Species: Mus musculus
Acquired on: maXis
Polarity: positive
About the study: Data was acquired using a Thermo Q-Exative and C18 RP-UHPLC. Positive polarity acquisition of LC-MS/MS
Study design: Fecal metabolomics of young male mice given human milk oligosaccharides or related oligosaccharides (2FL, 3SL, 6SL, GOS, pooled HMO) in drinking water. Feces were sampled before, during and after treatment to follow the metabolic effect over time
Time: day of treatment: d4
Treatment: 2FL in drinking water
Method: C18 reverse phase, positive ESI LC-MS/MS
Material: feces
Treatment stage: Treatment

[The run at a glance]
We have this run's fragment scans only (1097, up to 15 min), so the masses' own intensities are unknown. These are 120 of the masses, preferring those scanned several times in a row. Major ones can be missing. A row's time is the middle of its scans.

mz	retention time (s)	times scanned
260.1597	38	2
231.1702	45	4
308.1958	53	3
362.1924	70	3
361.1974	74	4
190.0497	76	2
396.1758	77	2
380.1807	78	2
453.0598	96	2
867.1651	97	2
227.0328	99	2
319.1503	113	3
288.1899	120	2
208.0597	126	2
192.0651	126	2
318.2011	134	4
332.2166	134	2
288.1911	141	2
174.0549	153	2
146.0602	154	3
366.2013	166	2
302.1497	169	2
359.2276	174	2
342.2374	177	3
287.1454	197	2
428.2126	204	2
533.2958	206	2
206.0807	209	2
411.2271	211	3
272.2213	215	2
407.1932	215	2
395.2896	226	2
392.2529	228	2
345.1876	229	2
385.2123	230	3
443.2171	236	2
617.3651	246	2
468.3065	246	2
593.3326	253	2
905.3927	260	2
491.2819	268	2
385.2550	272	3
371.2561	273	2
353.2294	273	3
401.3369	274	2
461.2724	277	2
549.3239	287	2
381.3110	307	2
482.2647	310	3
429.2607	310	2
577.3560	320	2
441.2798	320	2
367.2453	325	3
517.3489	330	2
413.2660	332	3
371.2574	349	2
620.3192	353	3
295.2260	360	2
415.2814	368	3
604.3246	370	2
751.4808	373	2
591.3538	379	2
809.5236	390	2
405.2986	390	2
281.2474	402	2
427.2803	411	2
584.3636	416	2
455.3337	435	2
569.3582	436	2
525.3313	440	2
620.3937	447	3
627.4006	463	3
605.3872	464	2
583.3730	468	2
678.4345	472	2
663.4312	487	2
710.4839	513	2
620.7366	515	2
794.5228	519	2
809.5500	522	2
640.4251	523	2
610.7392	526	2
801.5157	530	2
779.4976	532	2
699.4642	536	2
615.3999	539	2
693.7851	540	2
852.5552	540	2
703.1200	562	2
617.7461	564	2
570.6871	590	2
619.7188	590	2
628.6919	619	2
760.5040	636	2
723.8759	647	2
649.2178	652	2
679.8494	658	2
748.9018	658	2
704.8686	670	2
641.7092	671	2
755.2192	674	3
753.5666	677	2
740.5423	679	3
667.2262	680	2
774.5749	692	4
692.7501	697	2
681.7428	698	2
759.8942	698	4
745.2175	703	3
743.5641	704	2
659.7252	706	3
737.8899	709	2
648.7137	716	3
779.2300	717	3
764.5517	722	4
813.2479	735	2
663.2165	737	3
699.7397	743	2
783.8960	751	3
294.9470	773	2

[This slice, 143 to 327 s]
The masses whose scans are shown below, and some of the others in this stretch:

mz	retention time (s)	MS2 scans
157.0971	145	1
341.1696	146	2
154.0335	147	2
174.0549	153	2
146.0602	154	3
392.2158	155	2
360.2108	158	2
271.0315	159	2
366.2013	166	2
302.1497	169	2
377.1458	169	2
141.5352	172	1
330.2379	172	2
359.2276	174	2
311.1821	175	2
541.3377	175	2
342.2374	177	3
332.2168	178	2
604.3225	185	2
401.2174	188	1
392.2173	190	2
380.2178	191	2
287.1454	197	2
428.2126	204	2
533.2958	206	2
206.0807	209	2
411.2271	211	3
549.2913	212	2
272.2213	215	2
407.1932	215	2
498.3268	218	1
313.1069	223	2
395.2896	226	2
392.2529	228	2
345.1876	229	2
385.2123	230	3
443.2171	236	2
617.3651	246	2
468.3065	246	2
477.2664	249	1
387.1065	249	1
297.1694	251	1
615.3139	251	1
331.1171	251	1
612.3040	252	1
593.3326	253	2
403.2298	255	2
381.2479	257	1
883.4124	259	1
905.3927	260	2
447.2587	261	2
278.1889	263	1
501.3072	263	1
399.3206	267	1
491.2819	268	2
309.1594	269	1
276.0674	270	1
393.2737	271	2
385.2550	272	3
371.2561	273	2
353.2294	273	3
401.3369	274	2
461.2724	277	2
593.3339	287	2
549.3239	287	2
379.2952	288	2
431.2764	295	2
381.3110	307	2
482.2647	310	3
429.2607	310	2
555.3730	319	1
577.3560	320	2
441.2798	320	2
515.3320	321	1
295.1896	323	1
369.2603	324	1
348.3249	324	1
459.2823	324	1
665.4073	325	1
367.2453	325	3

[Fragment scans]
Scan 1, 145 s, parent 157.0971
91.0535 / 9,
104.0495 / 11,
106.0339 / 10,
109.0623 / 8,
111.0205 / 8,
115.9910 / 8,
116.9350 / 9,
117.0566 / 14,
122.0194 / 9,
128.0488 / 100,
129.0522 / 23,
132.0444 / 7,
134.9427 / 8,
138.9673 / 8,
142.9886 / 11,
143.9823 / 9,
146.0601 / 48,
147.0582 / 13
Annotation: Ion formula probably C7H13N2O2+. Much of the strong signal is not assigned to this ion.

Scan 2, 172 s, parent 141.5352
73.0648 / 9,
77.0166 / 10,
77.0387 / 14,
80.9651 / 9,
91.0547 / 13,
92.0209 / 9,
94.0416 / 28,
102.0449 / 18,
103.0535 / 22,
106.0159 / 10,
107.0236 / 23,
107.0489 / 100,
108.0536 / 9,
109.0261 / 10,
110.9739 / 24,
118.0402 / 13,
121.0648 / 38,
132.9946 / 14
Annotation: Not annotated.

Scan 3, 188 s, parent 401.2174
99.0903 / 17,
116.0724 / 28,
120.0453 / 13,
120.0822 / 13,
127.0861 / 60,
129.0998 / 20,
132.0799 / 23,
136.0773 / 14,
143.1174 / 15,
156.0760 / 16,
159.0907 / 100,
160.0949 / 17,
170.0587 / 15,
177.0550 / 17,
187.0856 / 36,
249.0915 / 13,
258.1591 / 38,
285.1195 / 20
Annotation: Tentatively CC(C)C(NC(=O)C(N)Cc1c[nH]c2ccccc12)C(=O)N1CCCC1C(=O)O or a related isomer (C21H28N4O4, [M+H]+). Likely class: Carboxylic acids and derivatives. This scan alone may not settle the call.
Peak formulas, by exact mass:
m/z 258.1591 C15H20N3O+ (C6H9NO3 lost)
m/z 187.0856 C11H11N2O+
m/z 177.0550 C10H9O3+
m/z 159.0907 C10H11N2+
m/z 156.0760 C6H10N3O2+
m/z 143.1174 C7H15N2O+
m/z 132.0799 C9H10N+
m/z 127.0861 C6H11N2O+
m/z 120.0453 C7H6NO+
m/z 99.0903 C5H11N2+

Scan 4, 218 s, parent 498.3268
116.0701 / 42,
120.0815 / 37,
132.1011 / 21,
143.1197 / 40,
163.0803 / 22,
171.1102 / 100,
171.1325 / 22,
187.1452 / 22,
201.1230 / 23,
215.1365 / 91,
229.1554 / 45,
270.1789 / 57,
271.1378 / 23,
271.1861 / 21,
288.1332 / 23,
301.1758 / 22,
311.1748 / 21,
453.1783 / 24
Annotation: Small ions: 120.0815 C8H10N+, 116.0701 C5H10NO2+. Possible markers: 120.0815 (phenylalanine immonium).

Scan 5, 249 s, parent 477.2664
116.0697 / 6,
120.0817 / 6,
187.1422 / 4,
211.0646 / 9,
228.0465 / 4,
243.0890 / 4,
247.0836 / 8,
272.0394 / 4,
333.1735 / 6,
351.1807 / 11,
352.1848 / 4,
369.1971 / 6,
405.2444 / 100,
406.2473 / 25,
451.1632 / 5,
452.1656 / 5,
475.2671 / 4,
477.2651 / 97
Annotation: Small ions: 120.0817 C8H10N+, 116.0697 C5H10NO2+.

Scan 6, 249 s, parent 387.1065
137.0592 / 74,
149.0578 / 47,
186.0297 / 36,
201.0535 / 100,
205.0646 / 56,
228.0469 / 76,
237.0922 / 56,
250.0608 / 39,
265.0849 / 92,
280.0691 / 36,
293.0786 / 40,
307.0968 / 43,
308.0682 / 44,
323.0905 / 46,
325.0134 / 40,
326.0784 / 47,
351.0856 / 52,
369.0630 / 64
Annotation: Likely DCA-CC, COc1cc(C2Oc3c(OC)cc(C=CC(=O)O)cc3C2C(=O)O)ccc1O or a close isomer (C20H18O8, [M+H]+).
Peak formulas, by exact mass:
m/z 351.0856 C20H15O6+ (2 H2O lost)
m/z 323.0905 C19H15O5+ (CH2O2 + H2O lost)
m/z 307.0968 C19H15O4+ (CH4O4 lost)
m/z 293.0786 C18H13O4+ (C2H6O4 lost)
m/z 265.0849 C17H13O3+ (C3H6O5 lost)
m/z 237.0922 C16H13O2+ (C4H6O6 lost)
m/z 205.0646 C15H9O+ (C5H10O7 lost)
m/z 201.0535 C12H9O3+ (C8H10O5 lost)
m/z 137.0592 C8H9O2+
Candidates for C20H18O8 [M+H]+, with the chance of each:
DCA-CC, COc1cc(C2Oc3c(OC)cc(C=CC(=O)O)cc3C2C(=O)O)ccc1O (0.25)
COc1cc(C=C(C(=O)O)C(=Cc2ccc(O)c(OC)c2)C(=O)O)ccc1O (0.17)
COc1cc(C=C(C(=O)O)c2c(C=CC(=O)O)ccc(OC)c2O)ccc1O (0.11)
8,5'-Diferulic acid, COc1cc(C=C(C(=O)O)c2cc(C=CC(=O)O)cc(OC)c2O)ccc1O (0.09)
COc1cc(C=C2C(=O)OC(c3ccc(O)c(OC)c3)C2C(=O)O)ccc1O (0.06)
none of these (0.32)

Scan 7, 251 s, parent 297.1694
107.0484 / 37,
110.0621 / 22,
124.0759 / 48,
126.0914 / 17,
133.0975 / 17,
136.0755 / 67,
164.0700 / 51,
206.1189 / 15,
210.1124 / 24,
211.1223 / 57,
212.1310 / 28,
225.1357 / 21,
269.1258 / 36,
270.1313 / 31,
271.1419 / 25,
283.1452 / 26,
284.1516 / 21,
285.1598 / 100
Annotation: Unassigned.

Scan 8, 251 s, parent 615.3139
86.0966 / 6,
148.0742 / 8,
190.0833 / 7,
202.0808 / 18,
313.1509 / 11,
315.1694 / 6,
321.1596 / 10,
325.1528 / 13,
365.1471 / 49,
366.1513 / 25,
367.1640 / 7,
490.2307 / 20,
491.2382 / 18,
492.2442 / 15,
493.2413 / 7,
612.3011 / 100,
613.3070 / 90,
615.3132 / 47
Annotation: C33H44N4NaO6+; most likely C33H44N4O6 as [M+Na]+. No structure assigned.

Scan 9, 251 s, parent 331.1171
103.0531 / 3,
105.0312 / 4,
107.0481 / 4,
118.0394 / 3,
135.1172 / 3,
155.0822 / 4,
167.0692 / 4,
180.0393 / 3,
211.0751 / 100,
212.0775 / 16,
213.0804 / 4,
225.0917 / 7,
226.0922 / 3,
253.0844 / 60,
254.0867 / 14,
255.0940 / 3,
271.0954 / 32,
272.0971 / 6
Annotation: Ion formula probably C18H19O6+.
Peak formulas, by exact mass:
m/z 271.0954 C16H15O4+ (C2H4O2 lost)
m/z 253.0844 C16H13O3+ (C2H6O3 lost)
m/z 225.0917 C15H13O2+ (C3H6O4 lost)
m/z 211.0751 C14H11O2+ (C4H8O4 lost)
m/z 107.0481 C7H7O+

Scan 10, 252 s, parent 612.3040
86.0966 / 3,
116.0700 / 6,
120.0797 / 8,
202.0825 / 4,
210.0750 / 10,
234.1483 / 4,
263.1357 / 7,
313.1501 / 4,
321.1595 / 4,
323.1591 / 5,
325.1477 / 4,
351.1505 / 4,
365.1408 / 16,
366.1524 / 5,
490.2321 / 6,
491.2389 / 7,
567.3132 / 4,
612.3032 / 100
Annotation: Small ions: 116.0700 C5H10NO2+, 86.0966 C5H12N+. Possible markers: 86.0966 (leucine or isoleucine immonium).

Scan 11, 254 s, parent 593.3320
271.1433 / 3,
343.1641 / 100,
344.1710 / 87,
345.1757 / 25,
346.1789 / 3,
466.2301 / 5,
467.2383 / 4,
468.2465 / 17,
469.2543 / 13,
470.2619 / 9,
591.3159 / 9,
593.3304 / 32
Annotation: Elutes with scan 8, and together they fit one molecule, C33H44N4O6, as [M+Na]+ there and [M+H]+ here. The ion is then C33H45N4O6+.
Peak formulas, by exact mass:
m/z 593.3304 C33H45N4O6+ (precursor)
m/z 470.2619 C26H36N3O5+ (C7H9NO lost)
m/z 469.2543 C28H37O6+ (C5H8N4 lost)
m/z 468.2465 C26H34N3O5+ (C7H11NO lost)
m/z 466.2301 C26H32N3O5+ (C7H13NO lost)
m/z 343.1641 C19H23N2O4+
Candidates for C33H44N4O6 [M+H]+, with the chance of each:
CCC1=C(C)C(=O)NC1CC1=NC(=Cc2[nH]c(CC3NC(=O)C(CC)C3C)c(C)c2CCC(=O)O)C(CCC(=O)O)=C1C (in silico) (0.12)
CCC=C(C)C(Cc1[nH]c(C=C2N=C(CC3NC(=O)C(C)=C3CC)C(C)=C2CCC(=O)O)c(CCC(=O)O)c1C)NC=O (0.04)
none of these (0.84)

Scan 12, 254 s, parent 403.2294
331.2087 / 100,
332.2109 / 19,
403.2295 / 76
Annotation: C18H36NaO8+; most likely C18H36O8 as [M+Na]+. No structure assigned.

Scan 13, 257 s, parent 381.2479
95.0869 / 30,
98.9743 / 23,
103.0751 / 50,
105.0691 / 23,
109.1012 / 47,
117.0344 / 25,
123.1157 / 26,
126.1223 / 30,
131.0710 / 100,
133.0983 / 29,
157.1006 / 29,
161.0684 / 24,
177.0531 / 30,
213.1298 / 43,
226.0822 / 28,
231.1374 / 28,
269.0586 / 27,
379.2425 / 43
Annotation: Comes out with scan 12, and together they fit one molecule, C18H36O8, as [M+Na]+ there and [M+H]+ here. Without that clue: Small ions: 109.1012 C8H13+.

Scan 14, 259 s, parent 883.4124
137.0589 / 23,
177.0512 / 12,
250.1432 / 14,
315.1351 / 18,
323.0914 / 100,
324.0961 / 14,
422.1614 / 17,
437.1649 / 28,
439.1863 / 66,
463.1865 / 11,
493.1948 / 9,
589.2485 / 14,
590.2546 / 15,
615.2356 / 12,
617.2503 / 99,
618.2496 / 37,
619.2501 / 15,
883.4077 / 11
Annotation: [M+H]+ of C49H54N8O8; best candidate, uncertain: Velpatasvir, COCC1CC(c2ncc(-c3ccc4c(c3)COc3cc5c(ccc6nc(C7CCC(C)N7C(=O)C(NC(=O)OC)C(C)C)[nH]c65)cc3-4)[nH]2)N(C(=O)C(NC(=O)OC)c2ccccc2)C1. Another ion of the same compound would help confirm this.
Peak formulas, by exact mass:
m/z 883.4077 C49H55N8O8+ (precursor)
m/z 250.1432 C14H20NO3+
m/z 137.0589 C8H9O2+

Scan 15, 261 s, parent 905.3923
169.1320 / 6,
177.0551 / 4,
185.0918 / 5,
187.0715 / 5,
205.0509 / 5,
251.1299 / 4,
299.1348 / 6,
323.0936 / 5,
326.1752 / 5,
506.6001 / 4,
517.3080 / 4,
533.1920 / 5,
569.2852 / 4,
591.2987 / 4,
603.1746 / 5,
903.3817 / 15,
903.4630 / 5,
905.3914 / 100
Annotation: Elutes with scan 14, and together they fit one molecule, C49H54N8O8, as [M+H]+ there and [M+Na]+ here. That would make the ion C49H54N8NaO8+.
Peak formulas, by exact mass:
m/z 905.3914 C49H54N8NaO8+ (precursor)
m/z 251.1299 C15H15N4+
m/z 185.0918 C8H13N2O3+
m/z 177.0551 C10H9O3+

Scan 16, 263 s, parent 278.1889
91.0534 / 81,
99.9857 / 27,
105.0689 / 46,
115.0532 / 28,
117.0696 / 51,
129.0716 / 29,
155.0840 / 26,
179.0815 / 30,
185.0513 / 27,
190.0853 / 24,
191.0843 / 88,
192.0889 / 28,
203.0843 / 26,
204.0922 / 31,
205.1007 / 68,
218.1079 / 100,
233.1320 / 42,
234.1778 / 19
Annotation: Ion formula C20H24N+; adduct and structure open. Much of the strong signal is not assigned to this ion.

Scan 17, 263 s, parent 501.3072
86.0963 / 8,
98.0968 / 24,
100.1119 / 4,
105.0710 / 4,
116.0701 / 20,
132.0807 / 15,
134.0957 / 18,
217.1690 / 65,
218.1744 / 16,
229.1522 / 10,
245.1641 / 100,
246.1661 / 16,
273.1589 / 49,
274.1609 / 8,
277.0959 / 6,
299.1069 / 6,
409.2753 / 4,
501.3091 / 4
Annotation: Small ions: 132.0807 C9H10N+, 116.0701 C5H10NO2+, 98.0968 C6H12N+, 86.0963 C5H12N+.

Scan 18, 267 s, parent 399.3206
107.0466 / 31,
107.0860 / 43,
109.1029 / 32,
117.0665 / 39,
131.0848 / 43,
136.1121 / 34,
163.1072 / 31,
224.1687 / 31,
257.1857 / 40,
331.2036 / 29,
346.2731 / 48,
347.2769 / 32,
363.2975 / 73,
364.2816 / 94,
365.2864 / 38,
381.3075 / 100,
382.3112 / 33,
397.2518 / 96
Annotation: Precursor loses H2O + NH3 to 364.2816, 2 H2O to 363.2975. Small ions: 136.1121 C9H14N+, 107.0860 C8H11+.

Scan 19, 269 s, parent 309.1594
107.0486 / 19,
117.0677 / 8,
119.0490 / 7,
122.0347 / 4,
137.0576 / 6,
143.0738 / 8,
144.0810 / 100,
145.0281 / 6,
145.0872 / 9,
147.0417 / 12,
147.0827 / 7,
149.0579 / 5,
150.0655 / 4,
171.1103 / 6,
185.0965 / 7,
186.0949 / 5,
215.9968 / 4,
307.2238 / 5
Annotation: C19H21N2O2+; most likely C19H20N2O2 as [M+H]+. No structure assigned. Likely class: Indoles and derivatives.
Peak formulas, by exact mass:
m/z 185.0965 C13H13O+ (C6H8N2O lost)
m/z 145.0281 C9H5O2+ (C10H16N2 lost)
m/z 144.0810 C10H10N+ (C9H11NO2 lost)
m/z 119.0490 C8H7O+ (C11H14N2O lost)
m/z 107.0486 C7H7O+

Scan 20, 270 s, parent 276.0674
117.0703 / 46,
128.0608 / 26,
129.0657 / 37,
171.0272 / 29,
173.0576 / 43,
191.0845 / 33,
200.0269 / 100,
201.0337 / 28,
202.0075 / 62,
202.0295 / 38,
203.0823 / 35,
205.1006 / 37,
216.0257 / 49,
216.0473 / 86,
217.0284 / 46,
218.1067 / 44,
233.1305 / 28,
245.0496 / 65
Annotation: Ion formula probably C14H14NO3S+. This scan alone may not settle the call. Much of the strong signal is not assigned to this ion.

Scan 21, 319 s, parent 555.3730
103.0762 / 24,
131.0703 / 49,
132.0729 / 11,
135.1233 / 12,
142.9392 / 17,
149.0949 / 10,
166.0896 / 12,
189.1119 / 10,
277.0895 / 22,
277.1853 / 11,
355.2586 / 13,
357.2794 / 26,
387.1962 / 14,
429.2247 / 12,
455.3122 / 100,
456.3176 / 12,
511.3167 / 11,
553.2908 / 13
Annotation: Ion formula probably C40H47N2+. Another ion of the same compound would help confirm this. Much of the strong signal is not assigned to this ion.

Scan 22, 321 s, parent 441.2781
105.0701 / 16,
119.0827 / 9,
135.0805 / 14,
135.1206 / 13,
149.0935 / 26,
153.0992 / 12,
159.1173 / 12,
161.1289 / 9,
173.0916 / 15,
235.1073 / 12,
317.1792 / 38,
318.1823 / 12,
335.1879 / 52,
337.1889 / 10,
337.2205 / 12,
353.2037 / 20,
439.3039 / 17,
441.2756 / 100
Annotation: Small ions: 159.1173 C12H15+, 105.0701 C8H9+.

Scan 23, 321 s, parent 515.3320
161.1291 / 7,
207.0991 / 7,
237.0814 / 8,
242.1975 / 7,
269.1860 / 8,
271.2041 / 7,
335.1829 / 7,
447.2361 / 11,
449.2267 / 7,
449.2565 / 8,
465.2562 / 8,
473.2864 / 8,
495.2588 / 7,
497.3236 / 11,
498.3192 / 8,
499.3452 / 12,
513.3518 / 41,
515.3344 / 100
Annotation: Ion formula probably C26H47N2O8+. This scan alone may not settle the call.

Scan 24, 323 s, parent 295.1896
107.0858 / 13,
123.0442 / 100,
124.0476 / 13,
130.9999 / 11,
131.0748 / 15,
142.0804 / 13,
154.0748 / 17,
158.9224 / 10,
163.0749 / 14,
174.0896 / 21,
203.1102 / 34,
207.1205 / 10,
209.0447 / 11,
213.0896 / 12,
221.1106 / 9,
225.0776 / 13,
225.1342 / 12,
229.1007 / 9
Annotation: Ion formula probably C17H27O4+. Much of the strong signal is not assigned to this ion.

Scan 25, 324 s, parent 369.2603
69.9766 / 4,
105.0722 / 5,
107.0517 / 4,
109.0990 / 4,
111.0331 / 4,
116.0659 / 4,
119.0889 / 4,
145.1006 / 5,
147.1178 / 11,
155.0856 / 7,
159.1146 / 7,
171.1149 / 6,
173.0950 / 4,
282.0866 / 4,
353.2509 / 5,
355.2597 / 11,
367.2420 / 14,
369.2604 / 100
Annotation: Ion formula probably C21H37O5+. This scan alone may not settle the call.

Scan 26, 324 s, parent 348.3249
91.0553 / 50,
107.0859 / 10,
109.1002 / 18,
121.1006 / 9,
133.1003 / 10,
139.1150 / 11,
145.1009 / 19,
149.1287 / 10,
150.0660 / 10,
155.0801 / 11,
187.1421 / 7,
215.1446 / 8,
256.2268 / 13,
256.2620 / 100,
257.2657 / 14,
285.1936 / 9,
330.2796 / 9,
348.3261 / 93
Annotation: Ion formula probably C23H42NO+. Likely class: Benzene and substituted derivatives.
Peak formulas, by exact mass:
m/z 348.3261 C23H42NO+ (precursor)
m/z 256.2620 C16H34NO+ (C7H8 lost)
m/z 145.1009 C11H13+
m/z 133.1003 C10H13+
m/z 121.1006 C9H13+
m/z 109.1002 C8H13+
m/z 107.0859 C8H11+
m/z 91.0553 C7H7+

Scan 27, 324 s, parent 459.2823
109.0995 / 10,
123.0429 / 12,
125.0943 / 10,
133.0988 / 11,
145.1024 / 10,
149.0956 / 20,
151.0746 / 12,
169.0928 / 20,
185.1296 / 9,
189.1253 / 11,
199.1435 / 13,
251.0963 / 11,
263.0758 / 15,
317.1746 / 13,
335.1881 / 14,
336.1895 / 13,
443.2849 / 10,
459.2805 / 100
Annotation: Ion formula probably C24H40N2NaO5+. Another ion of the same compound would help confirm this.
Peak formulas, by exact mass:
m/z 459.2805 C24H40N2NaO5+ (precursor)
m/z 317.1746 C19H25O4+
m/z 199.1435 C10H19N2O2+
m/z 189.1253 C11H18NaO+
m/z 151.0746 C9H11O2+
m/z 149.0956 C10H13O+
m/z 125.0943 C6H14NaO+
m/z 123.0429 C7H7O2+

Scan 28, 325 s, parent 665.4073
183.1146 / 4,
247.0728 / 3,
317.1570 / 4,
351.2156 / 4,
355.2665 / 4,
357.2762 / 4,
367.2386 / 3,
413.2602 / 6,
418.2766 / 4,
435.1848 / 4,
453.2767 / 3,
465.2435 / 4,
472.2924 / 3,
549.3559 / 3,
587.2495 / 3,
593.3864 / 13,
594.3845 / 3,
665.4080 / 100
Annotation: Unknown.

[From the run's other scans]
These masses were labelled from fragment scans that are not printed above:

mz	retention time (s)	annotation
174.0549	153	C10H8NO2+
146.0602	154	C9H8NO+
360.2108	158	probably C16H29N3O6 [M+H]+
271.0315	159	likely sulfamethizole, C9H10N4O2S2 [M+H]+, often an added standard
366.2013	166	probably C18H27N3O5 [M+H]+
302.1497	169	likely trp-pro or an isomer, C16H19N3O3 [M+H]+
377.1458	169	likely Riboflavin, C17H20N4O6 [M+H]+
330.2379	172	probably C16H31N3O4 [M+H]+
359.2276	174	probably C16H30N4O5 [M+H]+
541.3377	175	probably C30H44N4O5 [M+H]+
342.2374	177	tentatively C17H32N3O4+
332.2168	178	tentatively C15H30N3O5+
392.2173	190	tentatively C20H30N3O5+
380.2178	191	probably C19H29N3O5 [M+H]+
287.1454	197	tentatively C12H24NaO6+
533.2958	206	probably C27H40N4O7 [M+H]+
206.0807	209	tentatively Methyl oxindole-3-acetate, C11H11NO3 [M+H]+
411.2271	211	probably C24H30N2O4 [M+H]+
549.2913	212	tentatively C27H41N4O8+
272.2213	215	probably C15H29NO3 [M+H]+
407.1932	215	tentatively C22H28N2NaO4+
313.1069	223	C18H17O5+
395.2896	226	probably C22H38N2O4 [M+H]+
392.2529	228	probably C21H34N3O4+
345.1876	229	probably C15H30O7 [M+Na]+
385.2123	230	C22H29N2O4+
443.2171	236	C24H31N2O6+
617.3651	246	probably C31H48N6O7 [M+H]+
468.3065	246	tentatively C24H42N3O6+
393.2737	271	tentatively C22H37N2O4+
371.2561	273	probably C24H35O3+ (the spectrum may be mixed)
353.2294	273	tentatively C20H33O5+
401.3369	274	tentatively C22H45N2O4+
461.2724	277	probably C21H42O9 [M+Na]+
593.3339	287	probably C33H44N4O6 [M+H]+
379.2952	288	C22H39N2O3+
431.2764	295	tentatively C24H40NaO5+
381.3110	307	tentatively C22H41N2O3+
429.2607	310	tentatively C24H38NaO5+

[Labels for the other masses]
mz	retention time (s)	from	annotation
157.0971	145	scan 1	tentatively C7H13N2O2+ (the spectrum may be mixed)
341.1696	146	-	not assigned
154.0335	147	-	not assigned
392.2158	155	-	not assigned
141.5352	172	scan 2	not assigned
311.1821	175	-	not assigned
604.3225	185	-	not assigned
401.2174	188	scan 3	tentatively CC(C)C(NC(=O)C(N)Cc1c[nH]c2ccccc12)C(=O)N1CCCC1C(=O)O or an isomer, C21H28N4O4 [M+H]+
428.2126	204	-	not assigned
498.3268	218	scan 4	not assigned
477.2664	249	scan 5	not assigned
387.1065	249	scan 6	likely DCA-CC or an isomer, C20H18O8 [M+H]+
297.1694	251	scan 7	not assigned
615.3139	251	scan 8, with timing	probably [M+Na]+ of the molecule that gives 593.3326 (C33H44N4O6)
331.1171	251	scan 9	tentatively C18H19O6+
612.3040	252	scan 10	not assigned
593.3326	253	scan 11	probably C33H44N4O6 [M+H]+
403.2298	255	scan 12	probably C18H36O8 [M+Na]+
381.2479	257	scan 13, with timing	probably [M+H]+ of the molecule that gives 403.2298 (C18H36O8)
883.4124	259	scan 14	tentatively Velpatasvir, C49H54N8O8 [M+H]+
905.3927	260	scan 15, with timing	probably [M+Na]+ of the molecule that gives 883.4124 (tentatively Velpatasvir)
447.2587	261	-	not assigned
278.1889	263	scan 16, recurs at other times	probably C20H24N+ (the spectrum may be mixed) (perhaps background, or a peak's tail)
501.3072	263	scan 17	not assigned
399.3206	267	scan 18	not assigned
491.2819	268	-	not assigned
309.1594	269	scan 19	probably C19H20N2O2 [M+H]+
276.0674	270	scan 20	tentatively C14H14NO3S+ (the spectrum may be mixed)
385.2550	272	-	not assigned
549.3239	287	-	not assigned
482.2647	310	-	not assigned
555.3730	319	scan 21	tentatively C40H47N2+ (the spectrum may be mixed)
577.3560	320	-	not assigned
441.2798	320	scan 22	not assigned
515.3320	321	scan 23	tentatively C26H47N2O8+
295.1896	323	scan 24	tentatively C17H27O4+ (the spectrum may be mixed)
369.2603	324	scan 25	tentatively C21H37O5+
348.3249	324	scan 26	tentatively C23H42NO+
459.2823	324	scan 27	tentatively C24H40N2NaO5+
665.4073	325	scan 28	not assigned
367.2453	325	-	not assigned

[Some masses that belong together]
- At 253 s, 2 masses probably come from one molecule, C33H44N4O6: 593.3326 [M+H]+ and 615.3139 [M+Na]+.
- At 255 s, 2 masses probably come from one molecule, C18H36O8: 403.2298 [M+Na]+ and 381.2479 [M+H]+.
- At 259 s, 2 masses probably come from one molecule, tentatively Velpatasvir (C49H54N8O8): 883.4124 [M+H]+ and 905.3927 [M+Na]+.